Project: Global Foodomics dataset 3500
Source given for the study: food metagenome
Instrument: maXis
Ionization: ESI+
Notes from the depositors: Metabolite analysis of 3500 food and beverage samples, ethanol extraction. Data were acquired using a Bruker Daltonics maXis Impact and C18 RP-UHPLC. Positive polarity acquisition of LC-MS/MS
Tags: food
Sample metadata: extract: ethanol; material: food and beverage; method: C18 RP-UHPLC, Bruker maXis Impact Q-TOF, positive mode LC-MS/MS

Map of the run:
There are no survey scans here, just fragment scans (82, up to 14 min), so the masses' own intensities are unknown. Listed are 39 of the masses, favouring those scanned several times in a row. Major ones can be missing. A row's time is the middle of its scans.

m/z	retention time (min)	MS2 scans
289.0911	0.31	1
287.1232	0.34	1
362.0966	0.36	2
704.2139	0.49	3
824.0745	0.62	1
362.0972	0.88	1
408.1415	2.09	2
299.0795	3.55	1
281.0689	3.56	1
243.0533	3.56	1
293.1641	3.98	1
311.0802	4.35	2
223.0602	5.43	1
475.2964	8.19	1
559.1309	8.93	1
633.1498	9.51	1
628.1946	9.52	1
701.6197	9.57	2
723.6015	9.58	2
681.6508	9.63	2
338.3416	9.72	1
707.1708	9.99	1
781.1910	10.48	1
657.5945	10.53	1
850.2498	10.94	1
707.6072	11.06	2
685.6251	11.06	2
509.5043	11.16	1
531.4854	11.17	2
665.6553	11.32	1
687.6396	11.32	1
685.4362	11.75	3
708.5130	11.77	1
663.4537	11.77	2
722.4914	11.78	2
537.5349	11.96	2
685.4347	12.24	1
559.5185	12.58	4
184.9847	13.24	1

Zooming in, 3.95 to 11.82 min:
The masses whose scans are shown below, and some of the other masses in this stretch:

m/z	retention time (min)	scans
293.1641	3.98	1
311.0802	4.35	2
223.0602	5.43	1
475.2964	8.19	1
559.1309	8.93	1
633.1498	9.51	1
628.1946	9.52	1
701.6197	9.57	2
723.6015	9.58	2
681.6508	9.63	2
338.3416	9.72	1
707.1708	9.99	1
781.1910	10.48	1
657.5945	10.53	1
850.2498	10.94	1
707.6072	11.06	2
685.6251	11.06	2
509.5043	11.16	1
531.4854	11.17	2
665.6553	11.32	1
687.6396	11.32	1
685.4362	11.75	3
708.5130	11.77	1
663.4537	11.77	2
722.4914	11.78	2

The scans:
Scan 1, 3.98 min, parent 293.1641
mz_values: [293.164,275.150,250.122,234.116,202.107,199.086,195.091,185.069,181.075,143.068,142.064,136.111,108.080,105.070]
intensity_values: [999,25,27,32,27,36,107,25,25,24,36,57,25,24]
Best ion formula, uncertain: C19H21N2O+.
Peak formulas, by exact mass:
- 105.070 C8H9+
- 108.080 C7H10N+
- 181.075 C12H9N2+
- 195.091 C13H11N2+ loss of C6H10O
- 199.086 C12H11N2O+ loss of C7H10
- 234.116 C16H14N2+•
- 250.122 C17H16NO+ loss of C2H5N
- 293.164 C19H21N2O+ (precursor)

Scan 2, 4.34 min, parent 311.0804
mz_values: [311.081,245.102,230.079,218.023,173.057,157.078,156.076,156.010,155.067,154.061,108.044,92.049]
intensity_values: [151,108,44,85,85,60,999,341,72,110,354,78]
[M+H]+ of C12H14N4O4S, probably Sulfadimethoxine, COc1cc(NS(=O)(=O)c2ccc(N)cc2)nc(OC)n1. Class: Benzene and substituted derivatives.
Peak formulas, by exact mass:
- 92.049 C6H6N+ (*c1ccc(N)cc1)
- 108.044 C6H6NO+
- 154.061 C6H8N3O2+ (*Nc1cc(OC)nc(OC)n1)
- 156.010 C6H6NO2S+ (*S(=O)(=O)c1ccc(N)cc1)
- 156.076 C6H10N3O2+ (*Nc1cc(OC)nc(OC)n1)
- 218.023 C6H8N3O4S+ (*S(=O)(=O)Nc1cc(OC)nc(OC)n1)
- 245.102 C12H13N4O2+ loss of H2O2S
- 311.081 C12H15N4O4S+ (precursor)
Possible structures for C12H14N4O4S [M+H]+ (probability):
- Sulfadimethoxine, COc1cc(NS(=O)(=O)c2ccc(N)cc2)nc(OC)n1 (79%)
- sulphamoprine, COc1cc(OC)nc(NS(=O)(=O)c2ccc(N)cc2)n1 (9%)
- Sulfadoxine, COc1ncnc(NS(=O)(=O)c2ccc(N)cc2)c1OC (5%)
- other (7%)

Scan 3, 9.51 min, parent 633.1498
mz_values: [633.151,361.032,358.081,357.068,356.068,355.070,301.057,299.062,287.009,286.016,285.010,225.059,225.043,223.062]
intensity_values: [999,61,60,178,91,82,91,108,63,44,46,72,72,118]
Likely siloxane background ion.

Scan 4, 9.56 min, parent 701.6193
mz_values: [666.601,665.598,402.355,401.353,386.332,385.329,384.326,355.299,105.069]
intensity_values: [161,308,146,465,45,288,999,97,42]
Best ion formula, uncertain: C44H81N2O4+. Class: Fatty Acyls.
Peak formulas, by exact mass:
- 105.069 C8H9+
- 355.299 C25H39O+
- 384.326 C26H42NO+
- 401.353 C26H45N2O+
- 665.598 C44H77N2O2+ loss of 2 H2O
- 666.601 C44H78N2O2+•
Possible structures for C44H80N2O4 [M+H]+ (probability):
- CCCCCCC(O)CCCCCCCCCCC(=O)NCc1cccc(CNC(=O)CCCCCCCCCCC(O)CCCCCC)c1 (28%)
- CCCCCCC(O)CCCCCCCCCCC(=O)NCc1ccc(CNC(=O)CCCCCCCCCCC(O)CCCCCC)cc1 (17%)
- CCCCCCCC(O)CCCCCCCCCC(=O)NCc1cccc(CNC(=O)CCCCCCCCCC(O)CCCCCCC)c1 (3%)
- other (52%)

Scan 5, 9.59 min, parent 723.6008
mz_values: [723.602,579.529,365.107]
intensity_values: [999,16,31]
Best ion formula, uncertain: C44H80N2NaO4+. Another ion of the same compound would help confirm this.

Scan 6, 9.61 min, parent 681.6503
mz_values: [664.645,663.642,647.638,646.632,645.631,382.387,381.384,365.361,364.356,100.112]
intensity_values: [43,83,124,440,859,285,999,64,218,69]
[M+H]+ of C42H84N2O4; a weak lead is CCCCCCC(O)CCCCCCCCCCC(=O)NCCCCCCNC(=O)CCCCCCCCCCC(O)CCCCCC or something close to it. Class: Fatty Acyls.
Peak formulas, by exact mass:
- 100.112 C6H14N+
- 364.356 C24H46NO+
- 381.384 C24H49N2O+
- 645.631 C42H81N2O2+ loss of 2 H2O
- 663.642 C42H83N2O3+ loss of H2O

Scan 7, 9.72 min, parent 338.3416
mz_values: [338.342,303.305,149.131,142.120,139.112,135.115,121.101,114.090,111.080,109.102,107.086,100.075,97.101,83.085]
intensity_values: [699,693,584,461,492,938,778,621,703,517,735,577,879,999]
Ion C22H44NO+, likely [M+H]+ of C22H43NO; structure open. Class: Fatty Acyls.
Peak formulas, by exact mass:
- 83.085 C6H11+
- 97.101 C7H13+
- 107.086 C8H11+
- 109.102 C8H13+
- 111.080 C7H11O+
- 121.101 C9H13+
- 139.112 C9H15O+
- 303.305 C22H39+ loss of H2O + NH3
- 338.342 C22H44NO+ (precursor)

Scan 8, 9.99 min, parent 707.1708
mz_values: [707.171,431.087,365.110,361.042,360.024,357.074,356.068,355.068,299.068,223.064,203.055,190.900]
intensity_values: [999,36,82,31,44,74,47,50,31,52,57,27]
Likely siloxane background ion. This scan alone may not settle the call.

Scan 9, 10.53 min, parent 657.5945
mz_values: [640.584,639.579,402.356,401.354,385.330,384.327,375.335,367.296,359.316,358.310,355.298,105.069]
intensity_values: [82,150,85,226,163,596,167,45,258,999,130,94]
Best ion formula, uncertain: C42H77N2O3+.
Peak formulas, by exact mass:
- 105.069 C8H9+
- 355.298 C25H39O+
- 358.310 C24H40NO+
- 367.296 C21H39N2O3+
- 375.335 C24H43N2O+
- 384.327 C26H42NO+
- 401.354 C26H45N2O+
- 639.579 C42H75N2O2+ loss of H2O

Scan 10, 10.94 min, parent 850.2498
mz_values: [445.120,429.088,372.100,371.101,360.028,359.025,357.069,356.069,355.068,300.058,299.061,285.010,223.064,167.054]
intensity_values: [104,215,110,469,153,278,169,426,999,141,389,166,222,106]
Likely siloxane background ion.

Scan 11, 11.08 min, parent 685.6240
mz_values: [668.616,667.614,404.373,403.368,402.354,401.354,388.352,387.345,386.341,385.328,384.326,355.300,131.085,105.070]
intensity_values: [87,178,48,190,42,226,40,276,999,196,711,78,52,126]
Best ion formula, uncertain: C44H81N2O3+.
Peak formulas, by exact mass:
- 105.070 C8H9+
- 131.085 C10H11+
- 355.300 C25H39O+
- 384.326 C26H42NO+
- 386.341 C26H44NO+
- 401.354 C26H45N2O+
- 403.368 C26H47N2O+
- 667.614 C44H79N2O2+ loss of H2O
Possible structures for C44H80N2O3 [M+H]+ (probability):
- CCCCCCCCCCCCCCCCCC(=O)NCc1cccc(CNC(=O)CCCCCCCCCCC(O)CCCCCC)c1 (26%)
- other (74%)

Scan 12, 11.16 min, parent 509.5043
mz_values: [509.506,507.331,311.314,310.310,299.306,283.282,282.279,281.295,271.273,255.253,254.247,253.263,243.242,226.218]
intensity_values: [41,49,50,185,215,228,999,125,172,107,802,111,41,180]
[M+H]+ of C32H64N2O2; a weak lead is N-[2-(tetradecanoylamino)ethyl]hexadecanamide, CCCCCCCCCCCCCCCC(=O)NCCNC(=O)CCCCCCCCCCCCC or something close to it. Class: Fatty Acyls.
Peak formulas, by exact mass:
- 226.218 C14H28NO+
- 243.242 C14H31N2O+
- 253.263 C16H33N2+
- 254.247 C16H32NO+
- 271.273 C16H35N2O+
- 281.295 C18H37N2+
- 282.279 C18H36NO+
- 299.306 C18H39N2O+
- 310.310 C20H40NO+
- 509.506 C32H65N2O2+ (precursor)

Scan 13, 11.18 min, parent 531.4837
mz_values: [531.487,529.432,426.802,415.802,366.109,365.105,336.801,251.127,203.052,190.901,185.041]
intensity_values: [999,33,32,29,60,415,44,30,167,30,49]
Elutes with scan 12, and the two masses fit one molecule, C32H64N2O2, as [M+H]+ there and [M+Na]+ here. So this ion is probably C32H64N2NaO2+.

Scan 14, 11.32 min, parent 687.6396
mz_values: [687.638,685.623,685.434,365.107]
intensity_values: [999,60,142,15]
The ion is C42H84N2NaO3+. Another ion of the same compound would help confirm this.

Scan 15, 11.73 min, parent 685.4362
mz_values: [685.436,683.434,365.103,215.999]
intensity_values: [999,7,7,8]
The ion is C42H63NaO4P+. Another ion of the same compound would help confirm this.

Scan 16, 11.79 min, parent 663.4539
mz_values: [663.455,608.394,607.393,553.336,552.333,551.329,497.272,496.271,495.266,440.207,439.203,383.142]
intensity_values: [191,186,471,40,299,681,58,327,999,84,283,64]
[M+H]+ of Tris(2,4-di-tert-butylphenyl)phosphate (C42H63O4P); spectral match. CC(C)(C)c1ccc(OP(=O)(Oc2ccc(C(C)(C)C)cc2C(C)(C)C)Oc2ccc(C(C)(C)C)cc2C(C)(C)C)c(C(C)(C)C)c1. Belongs to Organic phosphoric acids and derivatives.
Peak formulas, by exact mass:
- 383.142 C22H24O4P+
- 439.203 C26H32O4P+
- 495.266 C30H40O4P+
- 551.329 C34H48O4P+
- 607.393 C38H56O4P+ loss of C4H8
- 663.455 C42H64O4P+ (precursor)

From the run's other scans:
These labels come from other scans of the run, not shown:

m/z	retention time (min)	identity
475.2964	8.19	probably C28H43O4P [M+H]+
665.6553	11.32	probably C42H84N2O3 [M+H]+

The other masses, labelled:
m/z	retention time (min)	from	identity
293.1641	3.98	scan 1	tentatively C19H21N2O+
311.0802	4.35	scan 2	likely Sulfadimethoxine, C12H14N4O4S [M+H]+, often an added standard
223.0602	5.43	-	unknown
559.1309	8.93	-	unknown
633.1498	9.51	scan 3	probably a siloxane background ion
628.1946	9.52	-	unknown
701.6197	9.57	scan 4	tentatively C44H81N2O4+
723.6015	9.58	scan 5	tentatively C44H80N2NaO4+
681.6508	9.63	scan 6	tentatively CCCCCCC(O)CCCCCCCCCCC(=O)NCCCCCCNC(=O)CCCCCCCCCCC(O)CCCCCC or an isomer, C42H84N2O4 [M+H]+, usually a lab contaminant
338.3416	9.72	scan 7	probably C22H43NO [M+H]+
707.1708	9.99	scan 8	probably a siloxane background ion
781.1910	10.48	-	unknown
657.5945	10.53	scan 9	tentatively C42H77N2O3+
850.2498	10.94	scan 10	probably a siloxane background ion
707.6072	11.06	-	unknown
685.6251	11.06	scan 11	tentatively C44H81N2O3+
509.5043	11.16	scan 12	tentatively N-[2-(tetradecanoylamino)ethyl]hexadecanamide or an isomer, C32H64N2O2 [M+H]+, usually a lab contaminant
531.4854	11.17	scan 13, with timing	probably [M+Na]+ of the molecule that gives 509.5043 (C32H64N2O2), usually a lab contaminant
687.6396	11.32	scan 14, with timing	probably [M+Na]+ of the molecule that gives 665.6553 (C42H84N2O3)
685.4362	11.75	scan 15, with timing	probably [M+Na]+ of the molecule that gives 663.4537 (putatively Tris(2,4-di-tert-butylphenyl)phosphate), usually a lab contaminant
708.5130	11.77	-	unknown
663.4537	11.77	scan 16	putatively Tris(2,4-di-tert-butylphenyl)phosphate, C42H63O4P [M+H]+, usually a lab contaminant
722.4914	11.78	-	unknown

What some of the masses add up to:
- At 11.16 min, 2 masses probably come from one molecule, tentatively N-[2-(tetradecanoylamino)ethyl]hexadecanamide or an isomer (C32H64N2O2), usually a lab contaminant: 509.5043 [M+H]+ and 531.4854 [M+Na]+.
- At 11.32 min, 2 masses probably come from one molecule, C42H84N2O3: 665.6553 [M+H]+ and 687.6396 [M+Na]+.
- At 11.77 min, 2 masses probably come from one molecule, putatively Tris(2,4-di-tert-butylphenyl)phosphate (C42H63O4P), usually a lab contaminant: 663.4537 [M+H]+ and 685.4362 [M+Na]+.